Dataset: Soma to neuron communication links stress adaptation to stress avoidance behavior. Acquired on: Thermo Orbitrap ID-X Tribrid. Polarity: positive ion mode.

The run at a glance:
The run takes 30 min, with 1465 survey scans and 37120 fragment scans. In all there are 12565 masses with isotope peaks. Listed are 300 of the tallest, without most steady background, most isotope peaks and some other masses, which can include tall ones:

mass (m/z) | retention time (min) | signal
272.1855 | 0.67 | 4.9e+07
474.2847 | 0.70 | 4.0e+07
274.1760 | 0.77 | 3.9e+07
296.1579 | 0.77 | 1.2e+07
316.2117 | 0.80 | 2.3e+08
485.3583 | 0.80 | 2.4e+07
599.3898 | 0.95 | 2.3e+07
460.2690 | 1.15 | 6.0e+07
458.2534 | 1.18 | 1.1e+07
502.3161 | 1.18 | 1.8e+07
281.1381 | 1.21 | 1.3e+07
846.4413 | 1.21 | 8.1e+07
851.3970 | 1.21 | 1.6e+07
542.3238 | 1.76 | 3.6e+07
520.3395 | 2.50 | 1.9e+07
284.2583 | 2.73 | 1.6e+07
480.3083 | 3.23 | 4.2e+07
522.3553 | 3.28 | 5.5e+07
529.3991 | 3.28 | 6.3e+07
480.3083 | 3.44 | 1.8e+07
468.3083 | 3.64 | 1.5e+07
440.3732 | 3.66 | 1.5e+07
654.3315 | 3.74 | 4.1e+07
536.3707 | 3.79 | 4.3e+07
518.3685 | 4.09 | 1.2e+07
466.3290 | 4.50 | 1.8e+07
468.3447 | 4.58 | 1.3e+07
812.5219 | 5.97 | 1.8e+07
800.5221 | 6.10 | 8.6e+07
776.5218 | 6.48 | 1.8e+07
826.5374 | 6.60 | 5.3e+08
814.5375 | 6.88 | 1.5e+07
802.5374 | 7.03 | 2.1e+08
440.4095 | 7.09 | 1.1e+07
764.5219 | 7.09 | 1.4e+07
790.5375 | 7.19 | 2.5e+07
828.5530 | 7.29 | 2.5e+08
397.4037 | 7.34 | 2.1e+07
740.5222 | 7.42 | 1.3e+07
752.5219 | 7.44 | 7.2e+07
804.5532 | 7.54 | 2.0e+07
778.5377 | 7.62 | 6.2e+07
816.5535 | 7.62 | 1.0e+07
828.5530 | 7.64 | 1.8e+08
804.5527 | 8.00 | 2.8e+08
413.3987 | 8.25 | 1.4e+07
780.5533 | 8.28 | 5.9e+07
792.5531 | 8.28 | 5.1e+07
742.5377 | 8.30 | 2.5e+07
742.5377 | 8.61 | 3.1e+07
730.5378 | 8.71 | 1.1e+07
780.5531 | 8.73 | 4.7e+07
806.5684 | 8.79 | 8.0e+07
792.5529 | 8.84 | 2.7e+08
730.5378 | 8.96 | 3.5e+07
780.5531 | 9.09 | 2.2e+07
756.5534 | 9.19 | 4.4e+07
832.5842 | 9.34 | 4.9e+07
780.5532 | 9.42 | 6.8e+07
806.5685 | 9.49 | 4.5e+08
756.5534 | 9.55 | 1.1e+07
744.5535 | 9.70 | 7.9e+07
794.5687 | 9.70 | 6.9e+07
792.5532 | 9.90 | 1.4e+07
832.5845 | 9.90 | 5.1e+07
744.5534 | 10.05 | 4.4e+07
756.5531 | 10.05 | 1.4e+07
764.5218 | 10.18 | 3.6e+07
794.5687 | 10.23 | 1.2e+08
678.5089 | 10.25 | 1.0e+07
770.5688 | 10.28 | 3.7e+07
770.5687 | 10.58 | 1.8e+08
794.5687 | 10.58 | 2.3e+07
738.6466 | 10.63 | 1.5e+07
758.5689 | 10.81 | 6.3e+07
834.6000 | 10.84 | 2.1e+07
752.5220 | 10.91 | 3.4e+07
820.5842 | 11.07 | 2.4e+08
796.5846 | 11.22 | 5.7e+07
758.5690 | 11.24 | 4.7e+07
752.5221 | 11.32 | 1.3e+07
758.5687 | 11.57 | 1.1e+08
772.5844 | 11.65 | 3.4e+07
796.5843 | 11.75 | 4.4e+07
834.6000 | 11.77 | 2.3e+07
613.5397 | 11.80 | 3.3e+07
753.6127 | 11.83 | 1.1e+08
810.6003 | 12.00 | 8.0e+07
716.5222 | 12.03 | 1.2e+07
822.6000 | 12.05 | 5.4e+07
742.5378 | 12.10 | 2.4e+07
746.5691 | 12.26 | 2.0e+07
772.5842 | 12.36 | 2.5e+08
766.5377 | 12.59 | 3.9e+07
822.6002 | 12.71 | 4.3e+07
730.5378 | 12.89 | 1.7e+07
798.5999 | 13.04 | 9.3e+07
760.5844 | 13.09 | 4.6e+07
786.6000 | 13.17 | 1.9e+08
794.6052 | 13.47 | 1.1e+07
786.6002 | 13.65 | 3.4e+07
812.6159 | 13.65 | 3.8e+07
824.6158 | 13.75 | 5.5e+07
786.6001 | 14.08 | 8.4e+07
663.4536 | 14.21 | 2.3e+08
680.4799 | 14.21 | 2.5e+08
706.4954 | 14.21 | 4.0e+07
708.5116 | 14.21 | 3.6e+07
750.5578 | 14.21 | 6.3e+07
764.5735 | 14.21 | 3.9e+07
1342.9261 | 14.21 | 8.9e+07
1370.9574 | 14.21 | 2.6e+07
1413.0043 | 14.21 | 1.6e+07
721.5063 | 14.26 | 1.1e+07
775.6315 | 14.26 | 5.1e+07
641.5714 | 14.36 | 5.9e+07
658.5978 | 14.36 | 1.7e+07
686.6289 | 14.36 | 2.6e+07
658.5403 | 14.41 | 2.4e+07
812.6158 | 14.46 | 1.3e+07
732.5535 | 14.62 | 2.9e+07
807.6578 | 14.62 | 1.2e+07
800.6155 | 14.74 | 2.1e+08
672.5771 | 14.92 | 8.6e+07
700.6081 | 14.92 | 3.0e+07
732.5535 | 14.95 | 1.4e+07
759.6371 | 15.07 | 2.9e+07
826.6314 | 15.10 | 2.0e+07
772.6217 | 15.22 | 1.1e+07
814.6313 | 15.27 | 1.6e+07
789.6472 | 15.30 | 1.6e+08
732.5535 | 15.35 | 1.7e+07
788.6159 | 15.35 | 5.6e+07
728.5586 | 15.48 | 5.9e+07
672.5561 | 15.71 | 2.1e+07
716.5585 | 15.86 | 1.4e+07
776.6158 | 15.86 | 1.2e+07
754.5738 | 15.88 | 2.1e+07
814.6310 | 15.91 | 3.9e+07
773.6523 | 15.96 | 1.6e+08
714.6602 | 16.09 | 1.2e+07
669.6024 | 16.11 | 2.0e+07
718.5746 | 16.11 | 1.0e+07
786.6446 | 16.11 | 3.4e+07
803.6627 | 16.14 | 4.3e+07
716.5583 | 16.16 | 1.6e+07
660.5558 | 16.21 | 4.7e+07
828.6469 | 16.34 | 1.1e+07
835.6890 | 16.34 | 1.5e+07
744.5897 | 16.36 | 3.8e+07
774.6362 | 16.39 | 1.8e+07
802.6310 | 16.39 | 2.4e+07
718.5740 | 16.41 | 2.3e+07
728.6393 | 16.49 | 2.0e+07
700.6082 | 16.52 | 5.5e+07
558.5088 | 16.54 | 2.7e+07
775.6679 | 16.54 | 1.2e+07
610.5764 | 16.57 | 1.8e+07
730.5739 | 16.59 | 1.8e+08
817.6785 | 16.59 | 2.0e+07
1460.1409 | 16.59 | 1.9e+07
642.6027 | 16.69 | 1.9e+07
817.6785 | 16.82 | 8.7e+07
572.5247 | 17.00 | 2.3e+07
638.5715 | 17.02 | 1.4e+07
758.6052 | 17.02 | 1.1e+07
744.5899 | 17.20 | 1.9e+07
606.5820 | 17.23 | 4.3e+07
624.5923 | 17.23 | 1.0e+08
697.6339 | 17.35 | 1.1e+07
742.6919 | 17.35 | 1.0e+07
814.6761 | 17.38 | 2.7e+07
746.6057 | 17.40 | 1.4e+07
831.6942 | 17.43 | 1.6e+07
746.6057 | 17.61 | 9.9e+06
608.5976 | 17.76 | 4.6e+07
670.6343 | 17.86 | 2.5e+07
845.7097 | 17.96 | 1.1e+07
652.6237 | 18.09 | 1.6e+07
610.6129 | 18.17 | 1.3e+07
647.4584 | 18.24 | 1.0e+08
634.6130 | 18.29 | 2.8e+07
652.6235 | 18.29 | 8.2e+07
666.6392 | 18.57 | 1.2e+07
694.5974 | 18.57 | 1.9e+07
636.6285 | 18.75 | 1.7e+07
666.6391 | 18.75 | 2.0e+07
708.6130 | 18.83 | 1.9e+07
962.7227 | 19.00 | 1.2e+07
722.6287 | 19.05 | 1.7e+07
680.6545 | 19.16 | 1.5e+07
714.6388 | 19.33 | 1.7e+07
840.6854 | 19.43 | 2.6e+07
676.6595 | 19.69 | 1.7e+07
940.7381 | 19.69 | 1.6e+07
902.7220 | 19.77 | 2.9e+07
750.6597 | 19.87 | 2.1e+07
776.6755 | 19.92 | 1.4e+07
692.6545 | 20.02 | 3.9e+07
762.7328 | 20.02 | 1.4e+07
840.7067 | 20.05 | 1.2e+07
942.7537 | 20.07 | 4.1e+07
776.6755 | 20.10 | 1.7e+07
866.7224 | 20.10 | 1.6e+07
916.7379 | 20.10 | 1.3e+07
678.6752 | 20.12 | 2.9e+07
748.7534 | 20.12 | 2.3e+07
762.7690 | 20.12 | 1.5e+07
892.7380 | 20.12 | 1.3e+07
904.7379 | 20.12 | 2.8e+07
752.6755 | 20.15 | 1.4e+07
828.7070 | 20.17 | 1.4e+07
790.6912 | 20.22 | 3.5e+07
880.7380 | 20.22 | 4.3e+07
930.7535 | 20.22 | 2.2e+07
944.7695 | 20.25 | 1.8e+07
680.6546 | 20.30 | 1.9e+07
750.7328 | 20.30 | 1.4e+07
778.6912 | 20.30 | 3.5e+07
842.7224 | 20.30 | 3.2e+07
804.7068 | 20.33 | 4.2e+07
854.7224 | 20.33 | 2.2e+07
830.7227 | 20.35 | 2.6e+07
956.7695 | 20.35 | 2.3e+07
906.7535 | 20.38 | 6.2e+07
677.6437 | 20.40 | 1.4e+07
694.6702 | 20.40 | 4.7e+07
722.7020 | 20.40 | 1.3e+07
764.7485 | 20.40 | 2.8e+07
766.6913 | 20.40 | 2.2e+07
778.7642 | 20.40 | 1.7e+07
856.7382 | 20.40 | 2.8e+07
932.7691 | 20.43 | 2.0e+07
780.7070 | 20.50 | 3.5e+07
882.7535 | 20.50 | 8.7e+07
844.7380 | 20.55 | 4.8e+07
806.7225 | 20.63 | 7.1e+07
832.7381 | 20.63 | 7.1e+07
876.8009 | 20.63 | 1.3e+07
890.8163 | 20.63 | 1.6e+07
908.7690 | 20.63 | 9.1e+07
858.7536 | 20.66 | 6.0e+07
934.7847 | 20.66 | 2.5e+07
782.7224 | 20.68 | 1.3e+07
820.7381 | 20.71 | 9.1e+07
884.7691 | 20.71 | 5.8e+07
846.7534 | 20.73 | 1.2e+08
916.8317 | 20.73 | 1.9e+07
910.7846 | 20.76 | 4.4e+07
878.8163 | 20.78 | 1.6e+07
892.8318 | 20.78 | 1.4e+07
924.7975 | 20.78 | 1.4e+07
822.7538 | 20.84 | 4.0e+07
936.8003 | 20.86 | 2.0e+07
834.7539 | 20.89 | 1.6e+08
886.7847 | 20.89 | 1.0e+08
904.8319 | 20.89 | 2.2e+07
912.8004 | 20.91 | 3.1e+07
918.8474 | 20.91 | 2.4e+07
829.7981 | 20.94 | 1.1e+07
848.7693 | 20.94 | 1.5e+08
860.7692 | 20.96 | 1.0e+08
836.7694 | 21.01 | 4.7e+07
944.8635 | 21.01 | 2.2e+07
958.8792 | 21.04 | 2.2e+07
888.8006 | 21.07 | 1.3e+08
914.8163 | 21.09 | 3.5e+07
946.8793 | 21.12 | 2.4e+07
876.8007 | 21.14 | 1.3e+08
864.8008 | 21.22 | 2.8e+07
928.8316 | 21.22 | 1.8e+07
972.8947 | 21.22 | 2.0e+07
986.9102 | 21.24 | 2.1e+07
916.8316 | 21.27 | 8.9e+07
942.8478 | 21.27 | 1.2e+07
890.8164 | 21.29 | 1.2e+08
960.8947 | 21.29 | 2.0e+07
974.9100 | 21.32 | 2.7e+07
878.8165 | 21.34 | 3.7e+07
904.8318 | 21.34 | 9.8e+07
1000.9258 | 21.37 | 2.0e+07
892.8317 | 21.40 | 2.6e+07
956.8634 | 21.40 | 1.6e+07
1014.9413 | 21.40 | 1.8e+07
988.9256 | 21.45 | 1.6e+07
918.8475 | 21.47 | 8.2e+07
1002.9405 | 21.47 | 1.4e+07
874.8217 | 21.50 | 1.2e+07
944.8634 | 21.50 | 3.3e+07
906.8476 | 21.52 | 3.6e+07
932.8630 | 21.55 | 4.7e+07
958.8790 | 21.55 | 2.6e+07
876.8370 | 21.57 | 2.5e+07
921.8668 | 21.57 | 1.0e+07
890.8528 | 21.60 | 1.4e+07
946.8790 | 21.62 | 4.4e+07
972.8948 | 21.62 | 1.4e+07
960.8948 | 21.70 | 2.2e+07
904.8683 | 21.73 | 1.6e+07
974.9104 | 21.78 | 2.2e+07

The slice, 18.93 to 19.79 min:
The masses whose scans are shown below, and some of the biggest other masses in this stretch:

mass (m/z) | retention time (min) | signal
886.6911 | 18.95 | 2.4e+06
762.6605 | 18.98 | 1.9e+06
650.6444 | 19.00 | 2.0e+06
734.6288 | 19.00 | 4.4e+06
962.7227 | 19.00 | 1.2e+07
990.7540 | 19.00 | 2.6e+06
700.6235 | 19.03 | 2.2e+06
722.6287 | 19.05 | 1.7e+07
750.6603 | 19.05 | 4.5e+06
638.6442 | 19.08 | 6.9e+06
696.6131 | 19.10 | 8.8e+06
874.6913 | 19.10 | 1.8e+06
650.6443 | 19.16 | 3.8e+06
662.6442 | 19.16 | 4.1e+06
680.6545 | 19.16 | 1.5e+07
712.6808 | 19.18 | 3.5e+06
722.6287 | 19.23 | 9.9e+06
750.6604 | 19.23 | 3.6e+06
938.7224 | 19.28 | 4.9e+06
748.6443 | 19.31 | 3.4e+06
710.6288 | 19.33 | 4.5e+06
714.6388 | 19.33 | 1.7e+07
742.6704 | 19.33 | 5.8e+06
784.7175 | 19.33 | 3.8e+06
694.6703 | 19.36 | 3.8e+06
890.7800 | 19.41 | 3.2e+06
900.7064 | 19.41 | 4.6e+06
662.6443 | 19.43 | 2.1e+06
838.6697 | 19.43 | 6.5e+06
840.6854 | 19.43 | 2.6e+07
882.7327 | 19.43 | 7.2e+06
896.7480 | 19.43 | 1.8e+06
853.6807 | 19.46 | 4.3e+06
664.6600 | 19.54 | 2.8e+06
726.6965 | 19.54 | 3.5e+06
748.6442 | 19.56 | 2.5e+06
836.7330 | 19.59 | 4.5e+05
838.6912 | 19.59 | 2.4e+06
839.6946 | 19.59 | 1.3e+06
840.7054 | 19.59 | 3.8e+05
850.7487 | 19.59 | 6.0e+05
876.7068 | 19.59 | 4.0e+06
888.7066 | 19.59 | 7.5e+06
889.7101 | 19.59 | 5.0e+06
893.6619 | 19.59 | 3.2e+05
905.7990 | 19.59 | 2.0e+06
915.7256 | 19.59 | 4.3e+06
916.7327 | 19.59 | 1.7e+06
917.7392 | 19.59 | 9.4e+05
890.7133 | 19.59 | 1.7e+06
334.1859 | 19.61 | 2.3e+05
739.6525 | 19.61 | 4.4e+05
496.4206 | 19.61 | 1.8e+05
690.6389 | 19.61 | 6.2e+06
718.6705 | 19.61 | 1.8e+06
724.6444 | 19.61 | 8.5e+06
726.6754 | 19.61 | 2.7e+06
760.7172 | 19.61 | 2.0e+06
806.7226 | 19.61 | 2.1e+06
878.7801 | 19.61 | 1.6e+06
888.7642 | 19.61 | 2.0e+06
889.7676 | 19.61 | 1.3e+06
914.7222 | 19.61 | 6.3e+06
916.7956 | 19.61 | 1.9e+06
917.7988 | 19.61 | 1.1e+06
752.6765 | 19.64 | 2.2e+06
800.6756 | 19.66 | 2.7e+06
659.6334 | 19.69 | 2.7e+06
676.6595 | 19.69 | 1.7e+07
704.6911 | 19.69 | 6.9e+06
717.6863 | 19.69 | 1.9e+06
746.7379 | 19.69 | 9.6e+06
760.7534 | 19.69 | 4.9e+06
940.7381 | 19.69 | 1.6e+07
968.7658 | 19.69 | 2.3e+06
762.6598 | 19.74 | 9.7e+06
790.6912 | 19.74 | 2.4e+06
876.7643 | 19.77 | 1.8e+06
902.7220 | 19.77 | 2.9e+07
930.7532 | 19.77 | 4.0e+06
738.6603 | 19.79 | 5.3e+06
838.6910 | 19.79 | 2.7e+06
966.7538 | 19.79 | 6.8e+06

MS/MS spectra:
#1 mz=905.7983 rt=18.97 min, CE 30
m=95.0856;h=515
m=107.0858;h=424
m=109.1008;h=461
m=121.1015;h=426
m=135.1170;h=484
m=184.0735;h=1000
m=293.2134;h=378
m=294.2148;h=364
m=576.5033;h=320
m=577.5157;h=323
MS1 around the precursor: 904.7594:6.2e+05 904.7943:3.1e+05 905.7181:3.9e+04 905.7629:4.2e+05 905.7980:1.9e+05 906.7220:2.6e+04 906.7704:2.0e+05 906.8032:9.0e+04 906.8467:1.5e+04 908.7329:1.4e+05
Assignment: Low-mass fragments fit 109.1008 C8H13+, 95.0856 C7H11+. Formula: undetermined. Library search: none. The spectrum may be mixed.

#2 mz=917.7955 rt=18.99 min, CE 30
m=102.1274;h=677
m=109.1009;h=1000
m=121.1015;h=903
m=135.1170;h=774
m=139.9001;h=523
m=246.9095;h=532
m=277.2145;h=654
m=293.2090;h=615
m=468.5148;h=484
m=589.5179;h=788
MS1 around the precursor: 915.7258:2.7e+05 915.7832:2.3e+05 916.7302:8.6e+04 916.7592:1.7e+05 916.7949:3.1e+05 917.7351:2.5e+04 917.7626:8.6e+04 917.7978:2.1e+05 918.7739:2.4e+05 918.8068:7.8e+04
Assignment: Best ion formula, uncertain: C61H105O5+.

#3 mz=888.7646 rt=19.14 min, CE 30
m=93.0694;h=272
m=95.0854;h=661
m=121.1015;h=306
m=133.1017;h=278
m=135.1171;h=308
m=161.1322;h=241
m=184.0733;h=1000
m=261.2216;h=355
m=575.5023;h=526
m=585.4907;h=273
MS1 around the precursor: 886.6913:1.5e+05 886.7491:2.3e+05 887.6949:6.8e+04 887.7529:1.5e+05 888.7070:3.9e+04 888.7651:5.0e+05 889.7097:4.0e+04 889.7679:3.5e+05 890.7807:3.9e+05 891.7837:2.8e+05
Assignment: Low-mass fragments fit 161.1322 C12H17+, 95.0854 C7H11+, 93.0694 C7H9+. Formula: undetermined. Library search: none.

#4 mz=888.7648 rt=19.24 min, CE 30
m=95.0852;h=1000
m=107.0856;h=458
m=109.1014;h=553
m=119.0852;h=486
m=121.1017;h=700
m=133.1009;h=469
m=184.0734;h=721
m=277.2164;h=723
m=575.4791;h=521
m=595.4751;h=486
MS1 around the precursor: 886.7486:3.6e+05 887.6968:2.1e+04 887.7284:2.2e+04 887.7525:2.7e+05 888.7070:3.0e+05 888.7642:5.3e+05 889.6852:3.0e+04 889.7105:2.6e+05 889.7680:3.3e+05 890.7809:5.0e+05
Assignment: Low-mass fragments fit 133.1009 C10H13+, 119.0852 C9H11+, 109.1014 C8H13+, 107.0856 C8H11+, 95.0852 C7H11+. Formula: undetermined. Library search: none.

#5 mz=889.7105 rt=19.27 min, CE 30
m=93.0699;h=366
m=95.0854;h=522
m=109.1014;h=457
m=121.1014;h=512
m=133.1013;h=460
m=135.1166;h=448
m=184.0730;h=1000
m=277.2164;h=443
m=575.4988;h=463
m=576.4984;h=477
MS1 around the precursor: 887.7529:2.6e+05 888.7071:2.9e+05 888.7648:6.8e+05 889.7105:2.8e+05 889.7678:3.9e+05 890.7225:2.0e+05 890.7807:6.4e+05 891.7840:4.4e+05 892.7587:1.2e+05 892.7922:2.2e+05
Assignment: Low-mass fragments fit 135.1166 C10H15+, 133.1013 C10H13+, 95.0854 C7H11+, 93.0699 C7H9+. Formula: undetermined. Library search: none. The spectrum may be mixed.

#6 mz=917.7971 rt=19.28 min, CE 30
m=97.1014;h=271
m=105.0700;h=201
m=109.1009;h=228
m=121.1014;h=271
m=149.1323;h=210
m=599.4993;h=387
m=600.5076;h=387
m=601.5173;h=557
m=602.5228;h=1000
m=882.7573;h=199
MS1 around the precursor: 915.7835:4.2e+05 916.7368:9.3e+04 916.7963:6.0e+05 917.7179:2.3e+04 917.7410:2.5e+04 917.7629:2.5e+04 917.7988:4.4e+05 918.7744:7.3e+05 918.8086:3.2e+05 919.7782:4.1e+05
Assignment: Best ion formula, uncertain: C57H106NO7+. What was isolated is the M+1 isotope of that ion.

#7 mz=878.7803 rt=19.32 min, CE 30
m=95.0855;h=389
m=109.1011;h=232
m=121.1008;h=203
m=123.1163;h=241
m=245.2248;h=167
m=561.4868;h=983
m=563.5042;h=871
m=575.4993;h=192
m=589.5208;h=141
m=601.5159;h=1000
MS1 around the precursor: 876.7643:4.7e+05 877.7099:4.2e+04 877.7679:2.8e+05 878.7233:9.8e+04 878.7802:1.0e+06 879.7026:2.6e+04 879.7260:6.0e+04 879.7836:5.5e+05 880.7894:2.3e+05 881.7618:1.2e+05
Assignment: Best ion formula, uncertain: C54H104NO7+.

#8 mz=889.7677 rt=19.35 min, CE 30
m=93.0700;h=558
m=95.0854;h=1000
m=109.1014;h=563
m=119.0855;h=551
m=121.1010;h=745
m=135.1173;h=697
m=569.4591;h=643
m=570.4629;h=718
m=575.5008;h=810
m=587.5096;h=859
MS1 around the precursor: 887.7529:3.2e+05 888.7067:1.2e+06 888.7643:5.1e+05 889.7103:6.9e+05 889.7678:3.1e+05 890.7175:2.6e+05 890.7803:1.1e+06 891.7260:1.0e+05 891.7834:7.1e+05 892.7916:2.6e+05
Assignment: Low-mass fragments fit 121.1010 C9H13+, 119.0855 C9H11+, 109.1014 C8H13+, 95.0854 C7H11+, 93.0700 C7H9+. Formula: undetermined. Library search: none. The spectrum may be mixed.

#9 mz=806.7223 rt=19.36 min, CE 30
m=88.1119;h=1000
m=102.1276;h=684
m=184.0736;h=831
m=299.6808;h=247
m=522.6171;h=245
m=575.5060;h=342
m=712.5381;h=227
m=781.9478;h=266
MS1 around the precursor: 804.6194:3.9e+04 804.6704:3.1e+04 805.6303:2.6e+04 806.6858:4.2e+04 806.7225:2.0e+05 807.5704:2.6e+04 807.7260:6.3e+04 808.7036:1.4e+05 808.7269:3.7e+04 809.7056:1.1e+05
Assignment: Low-mass fragments fit 102.1276 C6H16N+, 88.1119 C5H14N+. Formula: undetermined. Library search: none.

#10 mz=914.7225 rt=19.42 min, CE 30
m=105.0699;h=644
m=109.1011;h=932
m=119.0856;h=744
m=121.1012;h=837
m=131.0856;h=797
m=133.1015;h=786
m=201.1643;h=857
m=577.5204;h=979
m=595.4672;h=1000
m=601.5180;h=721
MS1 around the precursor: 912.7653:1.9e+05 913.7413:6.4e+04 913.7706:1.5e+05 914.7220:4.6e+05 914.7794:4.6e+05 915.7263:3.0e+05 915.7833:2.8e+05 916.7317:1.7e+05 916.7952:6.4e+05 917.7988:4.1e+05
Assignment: Level 4: C59H96NO6+.
Fragment ions:
- m/z 601.5180 C39H69O4+
- m/z 577.5204 C40H67NO+•
- m/z 133.1015 C10H13+
- m/z 131.0856 C10H11+
- m/z 121.1012 C9H13+
- m/z 119.0856 C9H11+
- m/z 109.1011 C8H13+
- m/z 105.0699 C8H9+

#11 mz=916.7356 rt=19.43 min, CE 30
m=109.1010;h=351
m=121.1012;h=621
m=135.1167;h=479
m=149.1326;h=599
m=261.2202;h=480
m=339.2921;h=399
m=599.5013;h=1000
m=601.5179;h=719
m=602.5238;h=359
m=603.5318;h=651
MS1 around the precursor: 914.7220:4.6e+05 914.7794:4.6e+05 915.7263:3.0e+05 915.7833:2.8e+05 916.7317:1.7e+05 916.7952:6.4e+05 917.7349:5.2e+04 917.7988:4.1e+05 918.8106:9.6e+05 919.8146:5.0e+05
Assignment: Best ion formula, uncertain: C59H98NO6+. This scan alone may not settle the call. The spectrum may be mixed.
Fragment ions:
- m/z 603.5318 C39H71O4+
- m/z 601.5179 C39H69O4+
- m/z 599.5013 C39H67O4+
- m/z 339.2921 C24H37N+•
- m/z 261.2202 C18H29O+
- m/z 149.1326 C11H17+
- m/z 135.1167 C10H15+
- m/z 121.1012 C9H13+
- m/z 109.1010 C8H13+

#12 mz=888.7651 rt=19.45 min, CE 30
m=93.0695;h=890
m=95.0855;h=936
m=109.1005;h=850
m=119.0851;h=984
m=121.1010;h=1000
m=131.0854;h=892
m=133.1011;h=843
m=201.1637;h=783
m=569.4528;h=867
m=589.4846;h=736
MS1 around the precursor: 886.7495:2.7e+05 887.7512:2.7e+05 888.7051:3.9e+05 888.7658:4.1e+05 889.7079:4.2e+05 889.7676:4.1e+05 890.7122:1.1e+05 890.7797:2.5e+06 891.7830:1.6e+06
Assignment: Low-mass fragments fit 133.1011 C10H13+, 131.0854 C10H11+, 121.1010 C9H13+, 119.0851 C9H11+, 109.1005 C8H13+, 95.0855 C7H11+, 93.0695 C7H9+. Formula: undetermined. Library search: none.

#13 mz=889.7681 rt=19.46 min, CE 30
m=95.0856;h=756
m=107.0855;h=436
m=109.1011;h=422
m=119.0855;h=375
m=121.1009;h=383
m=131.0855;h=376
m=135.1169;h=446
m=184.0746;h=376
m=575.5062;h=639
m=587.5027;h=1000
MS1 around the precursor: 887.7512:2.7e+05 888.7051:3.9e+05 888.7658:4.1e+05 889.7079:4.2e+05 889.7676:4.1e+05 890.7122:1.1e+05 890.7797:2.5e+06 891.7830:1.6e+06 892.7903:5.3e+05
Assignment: Low-mass fragments fit 135.1169 C10H15+, 131.0855 C10H11+, 121.1009 C9H13+, 119.0855 C9H11+, 109.1011 C8H13+, 107.0855 C8H11+, 95.0856 C7H11+. Formula: undetermined. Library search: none. The spectrum may be mixed.

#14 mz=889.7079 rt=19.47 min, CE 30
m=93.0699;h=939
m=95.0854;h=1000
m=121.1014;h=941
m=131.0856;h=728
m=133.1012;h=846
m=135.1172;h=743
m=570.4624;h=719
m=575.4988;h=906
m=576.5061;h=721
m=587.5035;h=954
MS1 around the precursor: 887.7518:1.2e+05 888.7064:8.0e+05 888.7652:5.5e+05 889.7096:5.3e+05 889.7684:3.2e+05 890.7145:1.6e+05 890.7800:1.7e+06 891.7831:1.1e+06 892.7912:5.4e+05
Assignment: Low-mass fragments fit 133.1012 C10H13+, 131.0856 C10H11+, 95.0854 C7H11+, 93.0699 C7H9+. Formula: undetermined. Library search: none.

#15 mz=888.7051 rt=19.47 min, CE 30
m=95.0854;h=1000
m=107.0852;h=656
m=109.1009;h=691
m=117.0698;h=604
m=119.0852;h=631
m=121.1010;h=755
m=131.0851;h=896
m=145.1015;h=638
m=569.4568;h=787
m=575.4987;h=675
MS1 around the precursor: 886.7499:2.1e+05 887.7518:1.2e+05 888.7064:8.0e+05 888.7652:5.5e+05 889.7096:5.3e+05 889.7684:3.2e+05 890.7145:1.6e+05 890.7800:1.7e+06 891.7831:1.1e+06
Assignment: Ion formula C57H94NO6+; adduct and structure open. Likely class: Glycerolipids.
Fragment ions:
- m/z 569.4568 C37H61O4+
- m/z 145.1015 C11H13+
- m/z 131.0851 C10H11+
- m/z 121.1010 C9H13+
- m/z 119.0852 C9H11+
- m/z 117.0698 C9H9+
- m/z 109.1009 C8H13+
- m/z 107.0852 C8H11+
- m/z 95.0854 C7H11+

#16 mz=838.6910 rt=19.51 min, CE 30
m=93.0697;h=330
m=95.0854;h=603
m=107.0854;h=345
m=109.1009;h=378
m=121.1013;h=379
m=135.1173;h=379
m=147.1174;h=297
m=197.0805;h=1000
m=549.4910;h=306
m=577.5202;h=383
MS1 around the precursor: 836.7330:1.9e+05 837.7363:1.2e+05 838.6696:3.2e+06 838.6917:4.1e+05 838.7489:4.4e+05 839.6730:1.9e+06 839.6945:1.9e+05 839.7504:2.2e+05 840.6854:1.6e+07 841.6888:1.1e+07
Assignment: Best ion formula, uncertain: C53H92NO6+. The spectrum may be mixed.
Fragment ions:
- m/z 577.5202 C40H67NO+•
- m/z 197.0805 C10H13O4+
- m/z 147.1174 C11H15+
- m/z 135.1173 C10H15+
- m/z 121.1013 C9H13+
- m/z 109.1009 C8H13+
- m/z 107.0854 C8H11+
- m/z 95.0854 C7H11+
- m/z 93.0697 C7H9+

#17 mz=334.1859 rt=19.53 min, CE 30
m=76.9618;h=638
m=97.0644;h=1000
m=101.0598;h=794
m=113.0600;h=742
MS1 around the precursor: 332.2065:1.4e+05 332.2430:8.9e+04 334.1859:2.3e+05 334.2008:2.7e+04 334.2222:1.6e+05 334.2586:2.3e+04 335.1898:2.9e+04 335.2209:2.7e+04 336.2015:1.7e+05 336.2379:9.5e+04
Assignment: Best ion formula, uncertain: C15H28NO7+.
Fragment ions:
- m/z 113.0600 C6H9O2+
- m/z 101.0598 C5H9O2+
- m/z 97.0644 C6H9O+

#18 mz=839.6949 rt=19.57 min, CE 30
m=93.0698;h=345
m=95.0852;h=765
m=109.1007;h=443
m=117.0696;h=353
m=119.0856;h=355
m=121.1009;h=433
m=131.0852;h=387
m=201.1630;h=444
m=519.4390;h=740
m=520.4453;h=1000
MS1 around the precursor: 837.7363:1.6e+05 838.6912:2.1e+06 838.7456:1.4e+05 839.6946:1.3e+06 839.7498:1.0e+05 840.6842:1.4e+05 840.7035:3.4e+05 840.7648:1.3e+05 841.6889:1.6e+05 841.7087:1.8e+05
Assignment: Ion formula C53H92NO6+; adduct and structure open. Likely class: Glycerolipids. What was isolated is the M+1 isotope of that ion.

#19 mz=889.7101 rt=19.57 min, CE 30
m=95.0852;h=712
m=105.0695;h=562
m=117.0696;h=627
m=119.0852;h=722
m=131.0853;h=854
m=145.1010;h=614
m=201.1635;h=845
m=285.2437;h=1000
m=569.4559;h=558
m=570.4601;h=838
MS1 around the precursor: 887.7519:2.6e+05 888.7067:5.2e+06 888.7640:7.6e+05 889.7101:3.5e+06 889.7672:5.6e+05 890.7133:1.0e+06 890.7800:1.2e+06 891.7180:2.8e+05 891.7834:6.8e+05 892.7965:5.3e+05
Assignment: Ion formula C57H94NO6+; adduct and structure open. Likely class: Glycerolipids. What was isolated is the M+1 isotope of that ion.

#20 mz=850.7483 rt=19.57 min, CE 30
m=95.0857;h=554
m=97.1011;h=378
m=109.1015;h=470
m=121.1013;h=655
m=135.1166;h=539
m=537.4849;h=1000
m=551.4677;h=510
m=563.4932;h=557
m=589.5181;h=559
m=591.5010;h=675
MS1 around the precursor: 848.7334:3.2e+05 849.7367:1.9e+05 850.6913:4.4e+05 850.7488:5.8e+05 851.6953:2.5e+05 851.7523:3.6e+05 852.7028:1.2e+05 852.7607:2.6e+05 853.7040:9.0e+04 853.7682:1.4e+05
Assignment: Ion formula C52H100NO7+; adduct and structure open. Likely class: Glycerolipids. This scan alone may not settle the call.
Fragment ions:
- m/z 589.5181 C38H69O4+
- m/z 135.1166 C10H15+
- m/z 121.1013 C9H13+
- m/z 109.1015 C8H13+
- m/z 97.1011 C7H13+
- m/z 95.0857 C7H11+

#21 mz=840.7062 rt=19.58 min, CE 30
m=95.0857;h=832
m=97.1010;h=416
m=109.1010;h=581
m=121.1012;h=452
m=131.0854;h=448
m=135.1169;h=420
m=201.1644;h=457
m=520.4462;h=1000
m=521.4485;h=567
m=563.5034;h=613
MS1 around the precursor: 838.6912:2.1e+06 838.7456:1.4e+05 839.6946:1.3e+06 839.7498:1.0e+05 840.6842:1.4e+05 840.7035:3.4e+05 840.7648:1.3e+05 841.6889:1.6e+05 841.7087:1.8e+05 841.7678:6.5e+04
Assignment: Best ion formula, uncertain: C53H94NO6+.
Fragment ions:
- m/z 563.5034 C36H67O4+
- m/z 520.4462 C33H60O4+•
- m/z 135.1169 C10H15+
- m/z 131.0854 C10H11+
- m/z 121.1012 C9H13+
- m/z 109.1010 C8H13+
- m/z 97.1010 C7H13+
- m/z 95.0857 C7H11+

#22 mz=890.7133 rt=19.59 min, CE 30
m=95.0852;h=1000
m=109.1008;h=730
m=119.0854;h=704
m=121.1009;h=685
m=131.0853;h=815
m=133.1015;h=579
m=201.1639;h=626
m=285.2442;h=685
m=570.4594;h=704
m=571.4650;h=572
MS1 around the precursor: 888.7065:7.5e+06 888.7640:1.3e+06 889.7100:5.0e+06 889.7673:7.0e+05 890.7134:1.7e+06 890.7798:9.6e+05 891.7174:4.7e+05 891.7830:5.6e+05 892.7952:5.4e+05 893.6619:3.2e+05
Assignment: Low-mass fragments fit 131.0853 C10H11+, 121.1009 C9H13+, 119.0854 C9H11+, 109.1008 C8H13+, 95.0852 C7H11+. Formula: undetermined. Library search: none.

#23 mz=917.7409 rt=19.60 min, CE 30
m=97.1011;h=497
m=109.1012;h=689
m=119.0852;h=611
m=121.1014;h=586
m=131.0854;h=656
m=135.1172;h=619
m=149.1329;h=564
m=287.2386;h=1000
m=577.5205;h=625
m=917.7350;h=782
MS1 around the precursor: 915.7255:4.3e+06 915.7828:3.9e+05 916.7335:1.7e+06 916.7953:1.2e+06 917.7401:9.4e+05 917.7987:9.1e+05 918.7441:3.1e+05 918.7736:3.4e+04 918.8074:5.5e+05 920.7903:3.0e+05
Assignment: Best ion formula, uncertain: C59H98NO6+. What was isolated is the M+1 isotope of that ion.

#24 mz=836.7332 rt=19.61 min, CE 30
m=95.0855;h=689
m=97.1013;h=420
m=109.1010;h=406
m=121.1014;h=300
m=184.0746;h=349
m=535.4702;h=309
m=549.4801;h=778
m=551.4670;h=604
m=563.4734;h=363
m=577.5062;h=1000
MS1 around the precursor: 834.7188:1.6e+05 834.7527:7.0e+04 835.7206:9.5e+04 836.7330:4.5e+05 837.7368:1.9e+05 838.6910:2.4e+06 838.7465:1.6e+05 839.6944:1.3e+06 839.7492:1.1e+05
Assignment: Low-mass fragments fit 109.1010 C8H13+, 97.1013 C7H13+, 95.0855 C7H11+. Formula: undetermined. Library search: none.

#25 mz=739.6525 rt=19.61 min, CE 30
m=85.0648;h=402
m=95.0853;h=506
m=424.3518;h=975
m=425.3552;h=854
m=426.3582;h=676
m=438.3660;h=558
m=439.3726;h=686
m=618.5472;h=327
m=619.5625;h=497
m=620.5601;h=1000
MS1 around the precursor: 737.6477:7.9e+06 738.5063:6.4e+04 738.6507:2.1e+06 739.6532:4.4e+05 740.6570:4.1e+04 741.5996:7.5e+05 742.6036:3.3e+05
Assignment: Low-mass fragments fit 95.0853 C7H11+, 85.0648 C5H9O+. Formula: undetermined. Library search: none.

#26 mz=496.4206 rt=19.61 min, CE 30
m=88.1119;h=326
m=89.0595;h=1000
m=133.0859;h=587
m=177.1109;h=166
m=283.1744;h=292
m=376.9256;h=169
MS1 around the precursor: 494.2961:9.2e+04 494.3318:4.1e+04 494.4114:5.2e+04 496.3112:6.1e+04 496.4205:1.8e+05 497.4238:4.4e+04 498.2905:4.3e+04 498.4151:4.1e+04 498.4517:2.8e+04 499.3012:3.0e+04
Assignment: Ion formula C26H58NO7+; adduct and structure open.
Fragment ions:
- m/z 283.1744 C12H27O7+

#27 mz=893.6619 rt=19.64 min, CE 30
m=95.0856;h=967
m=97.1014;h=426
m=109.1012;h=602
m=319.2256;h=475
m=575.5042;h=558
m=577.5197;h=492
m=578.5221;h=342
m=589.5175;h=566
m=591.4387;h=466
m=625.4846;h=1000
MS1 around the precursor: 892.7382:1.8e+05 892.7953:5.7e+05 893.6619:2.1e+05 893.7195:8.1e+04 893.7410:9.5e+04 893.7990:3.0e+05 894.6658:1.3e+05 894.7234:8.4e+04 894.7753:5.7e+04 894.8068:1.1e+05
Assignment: Best ion formula, uncertain: C57H90NaO6+. This ion alone may not settle the call. The spectrum may be mixed.
Fragment ions:
- m/z 589.5175 C38H69O4+
- m/z 319.2256 C20H31O3+
- m/z 109.1012 C8H13+
- m/z 97.1014 C7H13+
- m/z 95.0856 C7H11+

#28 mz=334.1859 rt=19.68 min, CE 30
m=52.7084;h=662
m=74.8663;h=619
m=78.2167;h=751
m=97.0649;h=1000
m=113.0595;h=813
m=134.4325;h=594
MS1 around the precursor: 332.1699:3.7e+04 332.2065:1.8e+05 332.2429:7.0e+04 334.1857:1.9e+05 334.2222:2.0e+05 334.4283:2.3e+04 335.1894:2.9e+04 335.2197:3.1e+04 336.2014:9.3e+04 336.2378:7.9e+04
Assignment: Ion formula C15H28NO7+; adduct and structure open. This scan alone may not settle the call. Some main peaks are unassigned, so the spectrum may be mixed. The spectrum may be mixed.

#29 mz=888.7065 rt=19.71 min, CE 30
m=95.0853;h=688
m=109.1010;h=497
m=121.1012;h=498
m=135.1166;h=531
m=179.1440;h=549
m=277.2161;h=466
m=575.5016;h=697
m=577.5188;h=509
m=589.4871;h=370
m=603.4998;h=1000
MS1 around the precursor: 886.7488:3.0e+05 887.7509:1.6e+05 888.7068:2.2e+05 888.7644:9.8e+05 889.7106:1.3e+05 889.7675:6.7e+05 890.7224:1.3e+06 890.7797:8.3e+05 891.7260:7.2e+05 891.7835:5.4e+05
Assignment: Best ion formula, uncertain: C57H94NO6+. The spectrum may be mixed.
Fragment ions:
- m/z 603.4998 C41H65NO2+•
- m/z 577.5188 C37H69O4+
- m/z 575.5016 C37H67O4+
- m/z 277.2161 C18H29O2+
- m/z 135.1166 C10H15+
- m/z 121.1012 C9H13+
- m/z 109.1010 C8H13+
- m/z 95.0853 C7H11+

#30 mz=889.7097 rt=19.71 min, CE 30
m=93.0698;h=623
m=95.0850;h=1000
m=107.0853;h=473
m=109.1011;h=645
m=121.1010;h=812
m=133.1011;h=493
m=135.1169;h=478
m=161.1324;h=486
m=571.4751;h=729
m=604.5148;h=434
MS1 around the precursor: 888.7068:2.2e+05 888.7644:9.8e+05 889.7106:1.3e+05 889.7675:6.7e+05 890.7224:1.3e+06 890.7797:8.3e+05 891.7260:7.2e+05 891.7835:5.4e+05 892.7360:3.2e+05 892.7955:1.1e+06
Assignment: Best ion formula, uncertain: C57H94NO6+. What was isolated is the M+1 isotope of that ion. The spectrum may be mixed.

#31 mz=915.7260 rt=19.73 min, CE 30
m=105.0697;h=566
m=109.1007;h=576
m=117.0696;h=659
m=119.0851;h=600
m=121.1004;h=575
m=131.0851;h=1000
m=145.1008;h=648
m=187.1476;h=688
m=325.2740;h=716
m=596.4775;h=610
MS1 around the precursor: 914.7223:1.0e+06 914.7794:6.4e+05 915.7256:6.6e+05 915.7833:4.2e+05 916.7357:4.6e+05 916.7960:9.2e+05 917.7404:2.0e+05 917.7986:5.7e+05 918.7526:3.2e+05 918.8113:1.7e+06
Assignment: Ion formula C59H96NO6+; adduct and structure open. Likely class: Glycerolipids. What was isolated is the M+1 isotope of that ion.

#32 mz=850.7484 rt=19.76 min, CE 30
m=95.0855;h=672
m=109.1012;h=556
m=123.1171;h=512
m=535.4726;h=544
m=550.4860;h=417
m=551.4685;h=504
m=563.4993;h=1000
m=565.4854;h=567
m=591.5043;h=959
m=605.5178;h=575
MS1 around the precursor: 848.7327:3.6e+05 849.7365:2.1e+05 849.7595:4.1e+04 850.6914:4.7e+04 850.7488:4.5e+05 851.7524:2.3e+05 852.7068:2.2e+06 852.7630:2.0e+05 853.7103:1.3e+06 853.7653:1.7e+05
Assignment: Ion formula C52H100NO7+; adduct and structure open. Likely class: Glycerolipids.
Fragment ions:
- m/z 123.1171 C9H15+
- m/z 109.1012 C8H13+
- m/z 95.0855 C7H11+

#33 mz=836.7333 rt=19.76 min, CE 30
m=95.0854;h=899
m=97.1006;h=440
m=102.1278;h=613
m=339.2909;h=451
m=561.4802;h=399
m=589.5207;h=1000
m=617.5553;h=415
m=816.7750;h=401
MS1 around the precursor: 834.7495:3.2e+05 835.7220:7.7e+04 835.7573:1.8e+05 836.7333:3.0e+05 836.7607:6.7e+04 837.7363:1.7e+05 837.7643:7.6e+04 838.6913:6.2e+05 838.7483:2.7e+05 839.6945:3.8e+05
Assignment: Best ion formula, uncertain: C51H98NO7+. Likely class: Glycerolipids. This scan alone may not settle the call.
Fragment ions:
- m/z 339.2909 C24H37N+•
- m/z 97.1006 C7H13+
- m/z 95.0854 C7H11+

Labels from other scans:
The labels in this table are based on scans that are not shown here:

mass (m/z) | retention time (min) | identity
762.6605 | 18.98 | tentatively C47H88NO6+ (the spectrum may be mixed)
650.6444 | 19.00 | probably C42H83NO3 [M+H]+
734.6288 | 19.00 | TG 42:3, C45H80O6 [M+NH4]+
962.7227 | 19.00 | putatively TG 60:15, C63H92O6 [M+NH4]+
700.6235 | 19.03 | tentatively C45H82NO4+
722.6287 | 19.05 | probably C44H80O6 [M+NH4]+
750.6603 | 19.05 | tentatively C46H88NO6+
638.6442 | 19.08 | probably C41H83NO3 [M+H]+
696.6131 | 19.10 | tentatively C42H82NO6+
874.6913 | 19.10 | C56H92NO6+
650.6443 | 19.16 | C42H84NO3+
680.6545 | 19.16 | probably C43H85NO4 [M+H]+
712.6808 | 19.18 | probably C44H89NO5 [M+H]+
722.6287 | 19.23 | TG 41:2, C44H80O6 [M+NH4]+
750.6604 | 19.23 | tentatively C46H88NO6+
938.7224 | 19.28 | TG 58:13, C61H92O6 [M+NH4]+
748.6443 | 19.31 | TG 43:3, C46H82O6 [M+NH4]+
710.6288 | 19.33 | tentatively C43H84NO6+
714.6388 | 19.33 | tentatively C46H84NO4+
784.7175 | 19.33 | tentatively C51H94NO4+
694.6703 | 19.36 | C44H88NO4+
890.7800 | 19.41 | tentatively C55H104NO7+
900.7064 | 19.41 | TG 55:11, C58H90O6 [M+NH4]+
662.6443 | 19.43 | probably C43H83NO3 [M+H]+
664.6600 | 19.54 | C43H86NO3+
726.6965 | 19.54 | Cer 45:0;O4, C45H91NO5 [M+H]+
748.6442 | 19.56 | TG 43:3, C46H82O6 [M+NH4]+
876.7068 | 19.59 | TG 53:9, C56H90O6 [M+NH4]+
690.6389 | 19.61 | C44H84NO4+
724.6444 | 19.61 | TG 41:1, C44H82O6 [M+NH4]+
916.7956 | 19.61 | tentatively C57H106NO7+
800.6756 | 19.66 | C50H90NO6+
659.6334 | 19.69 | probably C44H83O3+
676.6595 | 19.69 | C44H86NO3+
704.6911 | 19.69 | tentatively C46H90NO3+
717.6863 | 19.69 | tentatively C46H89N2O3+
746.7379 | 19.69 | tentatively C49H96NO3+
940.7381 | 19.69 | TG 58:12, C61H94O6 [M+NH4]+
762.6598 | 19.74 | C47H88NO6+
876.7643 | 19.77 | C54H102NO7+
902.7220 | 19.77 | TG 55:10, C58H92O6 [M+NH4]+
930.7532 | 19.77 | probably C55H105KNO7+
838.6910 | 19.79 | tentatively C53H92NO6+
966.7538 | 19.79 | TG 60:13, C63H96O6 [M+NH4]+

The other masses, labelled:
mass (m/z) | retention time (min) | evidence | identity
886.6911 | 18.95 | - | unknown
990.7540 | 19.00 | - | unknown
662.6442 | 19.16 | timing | probably [M+H-H2O]+ of the molecule that gives 680.6545 (C43H85NO4)
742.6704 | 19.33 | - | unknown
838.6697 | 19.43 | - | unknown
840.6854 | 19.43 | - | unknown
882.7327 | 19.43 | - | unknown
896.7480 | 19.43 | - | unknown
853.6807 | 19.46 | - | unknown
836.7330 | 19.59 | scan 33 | tentatively C51H98NO7+
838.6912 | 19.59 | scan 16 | tentatively C53H92NO6+ (the spectrum may be mixed)
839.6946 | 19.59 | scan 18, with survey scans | probably an isotope peak of 838.6912
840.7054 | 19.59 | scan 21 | tentatively C53H94NO6+
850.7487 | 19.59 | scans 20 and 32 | probably C52H100NO7+
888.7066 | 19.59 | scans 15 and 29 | C57H94NO6+
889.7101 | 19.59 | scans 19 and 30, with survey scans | probably an isotope peak of 888.7066
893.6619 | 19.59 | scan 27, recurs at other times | tentatively C57H90NaO6+ (the spectrum may be mixed) (perhaps background, or a peak's tail)
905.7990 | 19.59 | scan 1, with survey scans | probably an isotope peak of 904.7955
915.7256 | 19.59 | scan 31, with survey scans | probably an isotope peak of 914.7222
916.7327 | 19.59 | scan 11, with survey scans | probably an isotope peak of 914.7222, and not the ion that its scan alone suggests
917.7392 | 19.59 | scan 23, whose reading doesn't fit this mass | unknown
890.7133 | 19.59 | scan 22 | unknown
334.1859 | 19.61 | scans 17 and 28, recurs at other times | tentatively C15H28NO7+ (perhaps background, or a peak's tail)
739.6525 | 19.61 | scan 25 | unknown
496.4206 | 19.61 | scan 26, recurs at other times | C26H58NO7+ (perhaps background, or a peak's tail)
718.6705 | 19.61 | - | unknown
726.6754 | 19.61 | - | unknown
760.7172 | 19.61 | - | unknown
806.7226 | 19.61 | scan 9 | unknown
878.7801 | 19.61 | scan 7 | tentatively C54H104NO7+
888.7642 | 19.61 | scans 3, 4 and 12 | unknown
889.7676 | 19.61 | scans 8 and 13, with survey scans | probably an isotope peak of 888.7642
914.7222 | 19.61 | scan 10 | C59H96NO6+
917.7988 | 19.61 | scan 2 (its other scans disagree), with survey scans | probably an isotope peak of 916.7956, and not the ion that its scan alone suggests
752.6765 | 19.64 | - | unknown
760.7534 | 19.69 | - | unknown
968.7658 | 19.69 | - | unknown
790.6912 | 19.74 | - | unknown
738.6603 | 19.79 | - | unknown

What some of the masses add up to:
- At 19.16 min, 2 masses probably come from one molecule, C43H85NO4: 680.6545 [M+H]+ and 662.6442 [M+H-H2O]+.